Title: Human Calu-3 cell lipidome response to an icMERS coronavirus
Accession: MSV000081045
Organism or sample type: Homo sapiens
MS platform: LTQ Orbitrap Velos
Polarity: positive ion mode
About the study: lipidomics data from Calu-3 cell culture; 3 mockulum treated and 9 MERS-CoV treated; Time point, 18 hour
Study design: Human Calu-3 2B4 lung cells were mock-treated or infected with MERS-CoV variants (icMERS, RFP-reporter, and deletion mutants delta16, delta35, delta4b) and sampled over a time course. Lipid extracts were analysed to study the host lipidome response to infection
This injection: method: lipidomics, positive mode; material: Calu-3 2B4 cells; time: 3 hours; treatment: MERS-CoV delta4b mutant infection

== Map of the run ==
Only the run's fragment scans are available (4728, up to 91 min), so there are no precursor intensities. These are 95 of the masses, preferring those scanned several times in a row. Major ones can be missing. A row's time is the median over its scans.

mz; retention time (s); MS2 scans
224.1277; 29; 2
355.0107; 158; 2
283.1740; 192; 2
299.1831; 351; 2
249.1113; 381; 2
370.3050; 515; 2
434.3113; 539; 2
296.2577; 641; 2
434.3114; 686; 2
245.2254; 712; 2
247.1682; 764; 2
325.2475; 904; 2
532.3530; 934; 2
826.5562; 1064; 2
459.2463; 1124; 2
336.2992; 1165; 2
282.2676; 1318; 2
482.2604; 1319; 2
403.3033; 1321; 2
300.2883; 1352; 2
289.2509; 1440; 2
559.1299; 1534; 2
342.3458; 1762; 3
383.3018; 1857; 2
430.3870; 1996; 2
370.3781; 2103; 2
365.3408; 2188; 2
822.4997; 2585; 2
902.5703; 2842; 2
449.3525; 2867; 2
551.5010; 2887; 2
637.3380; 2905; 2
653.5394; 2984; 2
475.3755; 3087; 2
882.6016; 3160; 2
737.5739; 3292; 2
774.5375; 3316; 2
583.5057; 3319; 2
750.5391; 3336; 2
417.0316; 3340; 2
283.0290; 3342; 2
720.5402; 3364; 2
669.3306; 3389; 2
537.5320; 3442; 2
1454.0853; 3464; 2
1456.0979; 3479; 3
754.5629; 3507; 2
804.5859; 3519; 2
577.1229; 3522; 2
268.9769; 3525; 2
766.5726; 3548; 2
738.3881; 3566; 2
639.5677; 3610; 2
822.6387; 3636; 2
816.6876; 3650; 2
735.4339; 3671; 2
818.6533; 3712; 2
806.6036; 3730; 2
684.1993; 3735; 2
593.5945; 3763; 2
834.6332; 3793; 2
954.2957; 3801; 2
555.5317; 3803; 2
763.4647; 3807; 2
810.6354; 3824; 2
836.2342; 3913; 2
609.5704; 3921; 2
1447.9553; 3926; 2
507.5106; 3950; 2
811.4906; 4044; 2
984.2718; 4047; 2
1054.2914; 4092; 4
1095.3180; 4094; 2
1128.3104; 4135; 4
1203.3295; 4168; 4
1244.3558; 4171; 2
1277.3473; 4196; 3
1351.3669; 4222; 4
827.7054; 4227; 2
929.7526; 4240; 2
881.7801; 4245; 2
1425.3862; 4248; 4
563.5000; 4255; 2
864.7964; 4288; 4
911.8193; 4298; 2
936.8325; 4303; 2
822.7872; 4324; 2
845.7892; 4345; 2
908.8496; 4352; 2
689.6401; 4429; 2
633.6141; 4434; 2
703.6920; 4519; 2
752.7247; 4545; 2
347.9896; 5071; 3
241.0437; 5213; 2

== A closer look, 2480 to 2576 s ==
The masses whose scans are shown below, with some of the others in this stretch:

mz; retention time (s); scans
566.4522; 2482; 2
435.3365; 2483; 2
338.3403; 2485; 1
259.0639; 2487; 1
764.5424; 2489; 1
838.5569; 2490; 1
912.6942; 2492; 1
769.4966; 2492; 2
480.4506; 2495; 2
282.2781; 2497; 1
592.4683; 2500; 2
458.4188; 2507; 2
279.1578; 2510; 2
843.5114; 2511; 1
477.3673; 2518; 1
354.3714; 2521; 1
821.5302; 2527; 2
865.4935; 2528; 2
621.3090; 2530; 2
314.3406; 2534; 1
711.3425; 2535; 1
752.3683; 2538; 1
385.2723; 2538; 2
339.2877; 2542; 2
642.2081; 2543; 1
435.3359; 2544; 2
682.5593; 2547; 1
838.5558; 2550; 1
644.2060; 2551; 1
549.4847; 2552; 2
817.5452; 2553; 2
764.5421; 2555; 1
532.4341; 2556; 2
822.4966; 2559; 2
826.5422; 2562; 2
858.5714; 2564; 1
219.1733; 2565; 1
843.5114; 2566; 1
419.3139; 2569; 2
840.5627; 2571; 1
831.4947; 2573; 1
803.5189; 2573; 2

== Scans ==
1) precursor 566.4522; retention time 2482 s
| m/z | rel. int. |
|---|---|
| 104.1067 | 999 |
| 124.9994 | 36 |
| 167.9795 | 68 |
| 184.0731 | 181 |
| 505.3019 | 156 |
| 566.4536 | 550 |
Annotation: C30H65NO6P+; most likely C30H64NO6P as [M+H]+. No structure assigned.
Peak formulas, by exact mass:
  104.1067 C5H14NO+
  184.0731 C5H15NO4P+
  566.4536 precursor

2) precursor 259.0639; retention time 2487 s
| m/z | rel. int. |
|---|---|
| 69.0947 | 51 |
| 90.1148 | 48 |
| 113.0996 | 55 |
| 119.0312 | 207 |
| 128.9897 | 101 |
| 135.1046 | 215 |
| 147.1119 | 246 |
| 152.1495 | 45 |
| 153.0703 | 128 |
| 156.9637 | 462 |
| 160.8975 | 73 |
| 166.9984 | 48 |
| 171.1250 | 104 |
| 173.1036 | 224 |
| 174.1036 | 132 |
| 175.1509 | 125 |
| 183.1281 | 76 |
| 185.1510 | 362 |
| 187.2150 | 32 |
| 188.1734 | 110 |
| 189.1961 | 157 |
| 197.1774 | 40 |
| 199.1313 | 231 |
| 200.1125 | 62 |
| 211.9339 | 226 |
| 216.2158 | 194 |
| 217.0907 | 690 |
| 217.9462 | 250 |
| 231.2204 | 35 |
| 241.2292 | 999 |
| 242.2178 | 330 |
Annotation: Fragments with one fitting formula: 153.0703 C12H9+. No confident formula. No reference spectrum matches.

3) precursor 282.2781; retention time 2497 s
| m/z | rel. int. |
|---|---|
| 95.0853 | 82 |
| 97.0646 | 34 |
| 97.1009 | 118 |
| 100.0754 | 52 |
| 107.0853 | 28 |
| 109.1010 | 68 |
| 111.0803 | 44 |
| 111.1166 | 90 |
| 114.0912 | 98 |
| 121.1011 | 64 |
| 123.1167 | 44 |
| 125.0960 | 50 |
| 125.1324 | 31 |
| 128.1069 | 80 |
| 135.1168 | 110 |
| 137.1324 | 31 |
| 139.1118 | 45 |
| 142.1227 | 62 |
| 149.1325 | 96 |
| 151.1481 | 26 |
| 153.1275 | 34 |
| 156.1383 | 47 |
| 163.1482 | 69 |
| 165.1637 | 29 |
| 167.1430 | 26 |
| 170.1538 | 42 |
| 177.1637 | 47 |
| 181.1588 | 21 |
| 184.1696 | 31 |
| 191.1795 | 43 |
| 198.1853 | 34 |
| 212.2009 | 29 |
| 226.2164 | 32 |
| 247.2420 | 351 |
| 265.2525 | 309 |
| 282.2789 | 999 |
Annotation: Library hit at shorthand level: FA 18:1 amide | C18H35NO | [M+H]+.
Peak formulas, by exact mass:
  95.0853 C7H11+
  97.0646 C6H9O+
  97.1009 C7H13+
  100.0754 C5H10NO+
  107.0853 C8H11+
  109.1010 C8H13+
  111.0803 C7H11O+
  111.1166 C8H15+
  114.0912 C6H12NO+
  121.1011 C9H13+
  123.1167 C9H15+
  125.0960 C8H13O+
  125.1324 C9H17+
  128.1069 C7H14NO+
  135.1168 C10H15+
  137.1324 C10H17+
  139.1118 C9H15O+
  142.1227 C8H16NO+
  149.1325 C11H17+
  151.1481 C11H19+
  153.1275 C10H17O+
  156.1383 C9H18NO+
  165.1637 C12H21+
  167.1430 C11H19O+
  170.1538 C10H20NO+
  181.1588 C12H21O+
  184.1696 C11H22NO+ loss of C7H14
  198.1853 C12H24NO+ loss of C6H12
  212.2009 C13H26NO+ loss of C5H10
  226.2164 C14H28NO+ loss of C4H8
  247.2420 C18H31+ loss of H2O + NH3
  265.2525 C18H33O+ loss of NH3
  282.2789 precursor

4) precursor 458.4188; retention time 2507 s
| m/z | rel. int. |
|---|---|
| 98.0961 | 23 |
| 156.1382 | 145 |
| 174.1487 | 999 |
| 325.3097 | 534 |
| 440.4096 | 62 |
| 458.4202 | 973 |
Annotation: C27H56NO4+; most likely C27H55NO4 as [M+H]+. No structure assigned.
Ranked candidates for C27H55NO4 [M+H]+:
  CCCCCCCCCCCCCCCCCC(=O)OC(C)CN(CC(C)O)CC(C)O (in silico), p=0.10
  not listed, p=0.90
Peak formulas, by exact mass:
  156.1382 C9H18NO+
  174.1487 C9H20NO2+
  325.3097 C21H41O2+
  440.4096 C27H54NO3+ loss of H2O
  458.4202 precursor

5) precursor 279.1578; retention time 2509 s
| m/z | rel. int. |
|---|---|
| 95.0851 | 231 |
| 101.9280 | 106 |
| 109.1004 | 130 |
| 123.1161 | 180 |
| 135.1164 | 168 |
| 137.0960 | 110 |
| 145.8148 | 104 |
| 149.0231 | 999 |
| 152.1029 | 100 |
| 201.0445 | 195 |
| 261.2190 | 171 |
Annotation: C16H23O4+; most likely C16H22O4 as [M+H]+. No structure assigned.
Peak formulas, by exact mass:
  95.0851 C7H11+
  109.1004 C8H13+
  123.1161 C9H15+
  135.1164 C10H15+
  137.0960 C9H13O+
  149.0231 C8H5O3+

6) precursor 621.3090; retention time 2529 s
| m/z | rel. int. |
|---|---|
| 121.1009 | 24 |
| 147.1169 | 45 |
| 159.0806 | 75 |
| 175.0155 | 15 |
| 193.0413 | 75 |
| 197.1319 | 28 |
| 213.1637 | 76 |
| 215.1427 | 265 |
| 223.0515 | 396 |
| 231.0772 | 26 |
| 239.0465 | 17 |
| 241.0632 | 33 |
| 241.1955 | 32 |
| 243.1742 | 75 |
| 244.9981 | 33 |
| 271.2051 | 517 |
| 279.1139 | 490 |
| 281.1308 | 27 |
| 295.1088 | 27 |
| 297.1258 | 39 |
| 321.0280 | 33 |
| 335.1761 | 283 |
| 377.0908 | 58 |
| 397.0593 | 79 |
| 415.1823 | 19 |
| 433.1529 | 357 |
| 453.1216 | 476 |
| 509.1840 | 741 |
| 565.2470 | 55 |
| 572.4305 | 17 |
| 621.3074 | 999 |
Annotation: C33H51O7P2+; most likely C33H50O7P2 as [M+H]+. No structure assigned.
Peak formulas, by exact mass:
  147.1169 C11H15+
  159.0806 C11H11O+
  213.1637 C16H21+
  215.1427 C15H19O+
  223.0515 C11H12O3P+
  241.0632 C11H14O4P+
  241.1955 C18H25+
  243.1742 C17H23O+
  244.9981 C5H11O7P2+
  271.2051 C19H27O+
  279.1139 C15H20O3P+
  321.0280 C11H15O7P2+
  335.1761 C19H28O3P+
  377.0908 C15H23O7P2+
  397.0593 C17H19O7P2+
  433.1529 C19H31O7P2+
  453.1216 C21H27O7P2+
  509.1840 C25H35O7P2+
  565.2470 C29H43O7P2+ loss of C4H8
  621.3074 precursor

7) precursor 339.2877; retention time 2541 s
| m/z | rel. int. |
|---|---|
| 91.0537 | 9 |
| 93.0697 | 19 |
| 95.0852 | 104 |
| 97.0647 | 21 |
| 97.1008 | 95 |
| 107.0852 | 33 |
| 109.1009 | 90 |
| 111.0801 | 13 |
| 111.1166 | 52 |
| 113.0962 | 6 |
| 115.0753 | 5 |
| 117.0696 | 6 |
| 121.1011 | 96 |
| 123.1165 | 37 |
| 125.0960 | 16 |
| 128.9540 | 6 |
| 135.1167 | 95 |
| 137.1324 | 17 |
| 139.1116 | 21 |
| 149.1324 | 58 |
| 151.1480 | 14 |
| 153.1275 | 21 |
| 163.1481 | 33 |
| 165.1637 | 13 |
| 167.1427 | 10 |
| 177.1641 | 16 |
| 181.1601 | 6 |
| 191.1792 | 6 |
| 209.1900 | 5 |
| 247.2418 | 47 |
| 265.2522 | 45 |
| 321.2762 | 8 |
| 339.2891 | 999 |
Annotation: The ion is C21H39O3+.
Peak formulas, by exact mass:
  91.0537 C7H7+
  93.0697 C7H9+
  95.0852 C7H11+
  97.0647 C6H9O+
  97.1008 C7H13+
  107.0852 C8H11+
  109.1009 C8H13+
  111.0801 C7H11O+
  111.1166 C8H15+
  113.0962 C7H13O+
  115.0753 C6H11O2+
  117.0696 C9H9+
  121.1011 C9H13+
  123.1165 C9H15+
  125.0960 C8H13O+
  135.1167 C10H15+
  137.1324 C10H17+
  139.1116 C9H15O+
  149.1324 C11H17+
  151.1480 C11H19+
  153.1275 C10H17O+
  163.1481 C12H19+
  165.1637 C12H21+
  167.1427 C11H19O+
  177.1641 C13H21+
  191.1792 C14H23+
  209.1900 C14H25O+
  247.2418 C18H31+ loss of C3H8O3
  265.2522 C18H33O+ loss of C3H6O2
  339.2891 precursor

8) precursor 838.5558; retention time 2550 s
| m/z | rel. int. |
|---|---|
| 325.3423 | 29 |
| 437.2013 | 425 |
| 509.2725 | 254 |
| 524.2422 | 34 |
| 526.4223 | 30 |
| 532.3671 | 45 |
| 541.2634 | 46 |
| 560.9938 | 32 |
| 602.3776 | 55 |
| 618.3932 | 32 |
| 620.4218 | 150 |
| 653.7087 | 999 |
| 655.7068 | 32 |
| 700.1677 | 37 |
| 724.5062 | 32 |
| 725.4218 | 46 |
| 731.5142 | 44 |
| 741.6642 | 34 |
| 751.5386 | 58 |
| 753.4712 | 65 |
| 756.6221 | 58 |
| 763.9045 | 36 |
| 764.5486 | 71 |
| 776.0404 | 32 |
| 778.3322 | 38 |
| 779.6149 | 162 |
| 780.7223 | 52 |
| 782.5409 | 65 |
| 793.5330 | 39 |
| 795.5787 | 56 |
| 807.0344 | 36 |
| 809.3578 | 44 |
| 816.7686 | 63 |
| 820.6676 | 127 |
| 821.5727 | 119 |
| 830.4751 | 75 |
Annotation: Tentative composition C46H81NO10P+. Some main peaks are unassigned, so the spectrum may be mixed.

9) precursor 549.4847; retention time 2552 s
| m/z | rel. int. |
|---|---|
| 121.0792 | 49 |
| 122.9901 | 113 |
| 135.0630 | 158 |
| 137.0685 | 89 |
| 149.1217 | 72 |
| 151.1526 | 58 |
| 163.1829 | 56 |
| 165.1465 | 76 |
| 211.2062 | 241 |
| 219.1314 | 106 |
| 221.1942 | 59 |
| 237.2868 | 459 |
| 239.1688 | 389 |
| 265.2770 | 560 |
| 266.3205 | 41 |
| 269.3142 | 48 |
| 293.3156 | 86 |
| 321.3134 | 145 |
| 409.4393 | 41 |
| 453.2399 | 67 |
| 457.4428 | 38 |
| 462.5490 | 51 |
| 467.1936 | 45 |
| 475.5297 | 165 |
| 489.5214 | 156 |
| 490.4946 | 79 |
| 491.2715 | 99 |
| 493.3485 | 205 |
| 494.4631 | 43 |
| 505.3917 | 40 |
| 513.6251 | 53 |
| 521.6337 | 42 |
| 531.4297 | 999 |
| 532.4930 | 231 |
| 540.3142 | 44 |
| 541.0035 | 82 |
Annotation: The ion is C35H65O4+. This scan alone may not settle the call. Some main peaks are unassigned, so the spectrum may be mixed.

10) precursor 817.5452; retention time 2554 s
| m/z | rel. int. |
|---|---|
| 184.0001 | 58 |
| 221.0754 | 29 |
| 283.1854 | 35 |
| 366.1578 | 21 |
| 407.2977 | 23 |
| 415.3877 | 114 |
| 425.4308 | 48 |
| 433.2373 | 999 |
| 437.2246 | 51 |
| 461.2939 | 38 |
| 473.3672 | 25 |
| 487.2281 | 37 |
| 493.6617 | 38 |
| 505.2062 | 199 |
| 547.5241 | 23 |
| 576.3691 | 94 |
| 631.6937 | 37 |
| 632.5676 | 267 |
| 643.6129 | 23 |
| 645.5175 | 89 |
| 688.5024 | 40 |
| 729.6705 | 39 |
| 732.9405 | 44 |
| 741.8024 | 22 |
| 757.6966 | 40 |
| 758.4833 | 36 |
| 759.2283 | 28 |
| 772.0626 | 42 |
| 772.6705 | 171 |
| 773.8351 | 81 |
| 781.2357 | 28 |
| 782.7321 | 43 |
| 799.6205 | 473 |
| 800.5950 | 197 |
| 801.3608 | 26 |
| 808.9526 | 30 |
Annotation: Tentative composition C46H78N2O8P+. This scan alone may not settle the call.

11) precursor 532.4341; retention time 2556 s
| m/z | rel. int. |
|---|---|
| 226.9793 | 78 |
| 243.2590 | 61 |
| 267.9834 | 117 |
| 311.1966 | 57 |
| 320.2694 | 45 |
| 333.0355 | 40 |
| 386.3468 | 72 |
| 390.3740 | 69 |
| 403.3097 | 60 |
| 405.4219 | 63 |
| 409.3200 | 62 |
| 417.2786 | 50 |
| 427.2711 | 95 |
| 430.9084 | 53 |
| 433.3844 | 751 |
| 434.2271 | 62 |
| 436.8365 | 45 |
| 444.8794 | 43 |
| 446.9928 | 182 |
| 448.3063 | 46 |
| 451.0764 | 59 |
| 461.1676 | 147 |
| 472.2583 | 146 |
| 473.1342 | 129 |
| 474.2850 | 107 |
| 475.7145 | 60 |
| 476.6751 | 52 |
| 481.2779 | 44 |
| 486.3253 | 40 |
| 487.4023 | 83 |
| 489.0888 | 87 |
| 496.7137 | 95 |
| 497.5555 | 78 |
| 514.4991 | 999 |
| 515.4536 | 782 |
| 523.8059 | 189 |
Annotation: Tentative composition C33H58NO4+.

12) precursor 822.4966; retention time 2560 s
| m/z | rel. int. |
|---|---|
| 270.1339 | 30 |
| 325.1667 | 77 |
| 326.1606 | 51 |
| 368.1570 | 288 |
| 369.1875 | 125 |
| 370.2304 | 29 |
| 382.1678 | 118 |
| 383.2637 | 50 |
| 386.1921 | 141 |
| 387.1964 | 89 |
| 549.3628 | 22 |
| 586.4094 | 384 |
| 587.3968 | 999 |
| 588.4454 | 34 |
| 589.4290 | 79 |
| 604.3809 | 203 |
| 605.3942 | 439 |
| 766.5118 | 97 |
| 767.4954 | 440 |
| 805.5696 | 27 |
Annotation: Tentative composition C48H69N3NaO7+. This scan alone may not settle the call.
Peak formulas, by exact mass:
  325.1667 C21H22N2Na+
  326.1606 C16H24NO6+
  368.1570 C18H23N3NaO4+
  369.1875 C17H30NaO7+
  387.1964 C26H27O3+

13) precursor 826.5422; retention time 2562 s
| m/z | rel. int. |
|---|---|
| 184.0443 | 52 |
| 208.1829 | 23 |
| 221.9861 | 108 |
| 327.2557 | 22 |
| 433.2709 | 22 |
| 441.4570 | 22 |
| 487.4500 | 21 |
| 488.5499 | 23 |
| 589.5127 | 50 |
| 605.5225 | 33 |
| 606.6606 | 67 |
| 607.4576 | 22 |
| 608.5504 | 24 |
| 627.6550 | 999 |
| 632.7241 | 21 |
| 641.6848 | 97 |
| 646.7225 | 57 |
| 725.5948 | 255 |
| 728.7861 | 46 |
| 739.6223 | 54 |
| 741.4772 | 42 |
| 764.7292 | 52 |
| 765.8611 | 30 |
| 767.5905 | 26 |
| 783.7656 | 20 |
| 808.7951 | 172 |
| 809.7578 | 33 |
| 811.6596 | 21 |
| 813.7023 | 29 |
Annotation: Tentative composition C41H81NO13P+. Another ion of the same compound would help confirm this. Some main peaks are unassigned, so the spectrum may be mixed.

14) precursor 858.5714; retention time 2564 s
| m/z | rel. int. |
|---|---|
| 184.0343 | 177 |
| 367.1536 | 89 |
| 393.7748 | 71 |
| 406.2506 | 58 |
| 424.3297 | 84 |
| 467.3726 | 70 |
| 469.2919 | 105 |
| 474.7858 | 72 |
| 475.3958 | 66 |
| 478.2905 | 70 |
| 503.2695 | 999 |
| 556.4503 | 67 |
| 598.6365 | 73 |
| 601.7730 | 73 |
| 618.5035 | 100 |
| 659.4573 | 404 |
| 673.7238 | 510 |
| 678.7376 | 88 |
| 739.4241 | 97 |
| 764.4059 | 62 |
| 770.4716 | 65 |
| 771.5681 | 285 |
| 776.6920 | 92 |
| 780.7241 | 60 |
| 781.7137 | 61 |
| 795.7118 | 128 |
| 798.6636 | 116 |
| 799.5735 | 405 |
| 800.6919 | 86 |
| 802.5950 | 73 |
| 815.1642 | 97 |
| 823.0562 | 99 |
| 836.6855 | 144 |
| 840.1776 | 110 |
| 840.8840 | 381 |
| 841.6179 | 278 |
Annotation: Tentative composition C48H81N3O8P+. Another ion of the same compound would help confirm this.

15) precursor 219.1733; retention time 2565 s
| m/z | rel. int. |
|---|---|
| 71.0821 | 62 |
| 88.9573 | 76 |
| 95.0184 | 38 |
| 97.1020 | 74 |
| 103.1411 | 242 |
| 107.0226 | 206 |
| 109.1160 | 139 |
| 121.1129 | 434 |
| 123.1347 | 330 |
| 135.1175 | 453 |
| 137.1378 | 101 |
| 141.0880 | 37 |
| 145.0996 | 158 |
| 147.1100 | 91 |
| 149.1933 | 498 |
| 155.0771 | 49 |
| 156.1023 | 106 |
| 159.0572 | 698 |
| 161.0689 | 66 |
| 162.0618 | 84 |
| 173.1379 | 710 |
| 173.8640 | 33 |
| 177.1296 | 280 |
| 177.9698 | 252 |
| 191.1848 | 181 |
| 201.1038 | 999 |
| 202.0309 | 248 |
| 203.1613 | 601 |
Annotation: Tentative composition C15H23O+. This scan alone may not settle the call. Some main peaks are unassigned, so the spectrum may be mixed.

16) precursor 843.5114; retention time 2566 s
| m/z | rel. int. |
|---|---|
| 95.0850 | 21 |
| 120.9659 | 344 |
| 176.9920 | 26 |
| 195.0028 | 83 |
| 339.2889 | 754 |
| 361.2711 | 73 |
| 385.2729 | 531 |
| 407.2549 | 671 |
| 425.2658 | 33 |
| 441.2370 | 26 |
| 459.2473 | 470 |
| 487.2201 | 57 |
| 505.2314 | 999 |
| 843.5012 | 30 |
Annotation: Tentative composition C46H77NaO10P+.
Peak formulas, by exact mass:
  195.0028 C3H9NaO6P+
  339.2889 C21H39O3+
  361.2711 C21H38NaO3+
  385.2729 C25H37O3+
  459.2473 C21H41NaO7P+
  487.2201 C25H37NaO6P+
  505.2314 C25H39NaO7P+

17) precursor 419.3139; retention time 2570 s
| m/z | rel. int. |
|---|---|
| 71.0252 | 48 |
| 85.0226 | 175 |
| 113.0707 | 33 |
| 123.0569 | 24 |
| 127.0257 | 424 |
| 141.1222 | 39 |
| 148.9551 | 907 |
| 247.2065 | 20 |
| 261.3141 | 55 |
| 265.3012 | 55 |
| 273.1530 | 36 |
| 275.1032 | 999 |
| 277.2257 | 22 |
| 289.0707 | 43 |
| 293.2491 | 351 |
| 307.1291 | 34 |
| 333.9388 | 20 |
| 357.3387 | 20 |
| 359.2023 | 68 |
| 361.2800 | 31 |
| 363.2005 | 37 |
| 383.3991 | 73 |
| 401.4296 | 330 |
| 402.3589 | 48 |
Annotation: The ion is C26H43O4+. This scan alone may not settle the call. Some main peaks are unassigned, so the spectrum may be mixed.

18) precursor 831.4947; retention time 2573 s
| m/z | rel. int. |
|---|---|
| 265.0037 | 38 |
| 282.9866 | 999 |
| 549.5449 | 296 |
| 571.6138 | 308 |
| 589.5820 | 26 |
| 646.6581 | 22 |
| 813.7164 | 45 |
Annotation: The ion is C41H77NaO13P+. This scan alone may not settle the call.

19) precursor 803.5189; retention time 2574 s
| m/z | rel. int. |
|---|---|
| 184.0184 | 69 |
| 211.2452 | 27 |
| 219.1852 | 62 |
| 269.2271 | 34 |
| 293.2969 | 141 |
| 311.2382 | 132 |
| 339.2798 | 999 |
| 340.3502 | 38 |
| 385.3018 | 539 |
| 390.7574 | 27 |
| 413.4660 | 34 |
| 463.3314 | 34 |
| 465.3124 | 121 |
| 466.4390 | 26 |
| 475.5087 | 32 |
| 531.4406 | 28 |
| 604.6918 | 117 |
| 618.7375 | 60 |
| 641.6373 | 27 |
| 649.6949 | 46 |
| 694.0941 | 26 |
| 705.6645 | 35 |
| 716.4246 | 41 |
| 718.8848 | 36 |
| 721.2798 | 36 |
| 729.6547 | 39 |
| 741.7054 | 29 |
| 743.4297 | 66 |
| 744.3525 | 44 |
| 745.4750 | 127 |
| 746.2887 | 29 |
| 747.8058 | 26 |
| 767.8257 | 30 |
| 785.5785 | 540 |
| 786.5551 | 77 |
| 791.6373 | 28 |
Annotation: Tentative composition C46H76O9P+.
Peak formulas, by exact mass:
  465.3124 C27H46O4P+

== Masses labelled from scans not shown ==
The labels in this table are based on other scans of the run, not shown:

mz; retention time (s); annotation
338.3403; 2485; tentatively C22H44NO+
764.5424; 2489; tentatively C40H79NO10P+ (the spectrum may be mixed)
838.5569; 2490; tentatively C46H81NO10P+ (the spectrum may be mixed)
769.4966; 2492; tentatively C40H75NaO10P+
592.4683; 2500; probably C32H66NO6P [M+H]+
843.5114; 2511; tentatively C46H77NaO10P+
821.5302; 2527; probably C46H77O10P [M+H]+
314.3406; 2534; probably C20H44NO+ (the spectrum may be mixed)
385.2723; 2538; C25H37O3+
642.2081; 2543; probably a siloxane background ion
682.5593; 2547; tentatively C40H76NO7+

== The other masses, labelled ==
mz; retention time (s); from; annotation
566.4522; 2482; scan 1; probably C30H64NO6P [M+H]+
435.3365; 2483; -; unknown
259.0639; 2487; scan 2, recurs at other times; unknown (perhaps background, or a peak's tail)
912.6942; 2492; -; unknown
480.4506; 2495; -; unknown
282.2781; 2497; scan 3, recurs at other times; putatively FA 18:1 amide, C18H35NO [M+H]+, usually a lab contaminant (perhaps background, or a peak's tail)
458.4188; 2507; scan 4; probably C27H55NO4 [M+H]+
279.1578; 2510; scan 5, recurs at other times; probably C16H22O4 [M+H]+ (perhaps background, or a peak's tail)
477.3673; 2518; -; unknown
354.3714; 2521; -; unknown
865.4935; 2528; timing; probably [M+2Na-H]+ of the molecule that gives 821.5302 (C46H77O10P)
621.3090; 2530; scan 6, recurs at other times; probably C33H50O7P2 [M+H]+ (perhaps background, or a peak's tail)
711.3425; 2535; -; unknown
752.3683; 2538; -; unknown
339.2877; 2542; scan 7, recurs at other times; C21H39O3+ (perhaps background, or a peak's tail)
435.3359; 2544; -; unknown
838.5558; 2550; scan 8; tentatively C46H81NO10P+ (the spectrum may be mixed)
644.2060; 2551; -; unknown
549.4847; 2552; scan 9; probably C35H65O4+ (the spectrum may be mixed)
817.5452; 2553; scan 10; tentatively C46H78N2O8P+
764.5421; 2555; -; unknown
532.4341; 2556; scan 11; tentatively C33H58NO4+
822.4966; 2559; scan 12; tentatively C48H69N3NaO7+
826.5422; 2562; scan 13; tentatively C41H81NO13P+ (the spectrum may be mixed)
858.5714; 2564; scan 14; tentatively C48H81N3O8P+
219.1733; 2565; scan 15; tentatively C15H23O+ (the spectrum may be mixed)
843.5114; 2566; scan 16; tentatively C46H77NaO10P+
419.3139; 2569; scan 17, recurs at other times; probably C26H43O4+ (the spectrum may be mixed) (perhaps background, or a peak's tail)
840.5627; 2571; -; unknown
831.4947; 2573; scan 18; probably C41H77NaO13P+
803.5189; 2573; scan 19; tentatively C46H76O9P+

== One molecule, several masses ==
- At 2527 s, 2 masses probably come from one molecule, C46H77O10P: 821.5302 [M+H]+ and 865.4935 [M+2Na-H]+.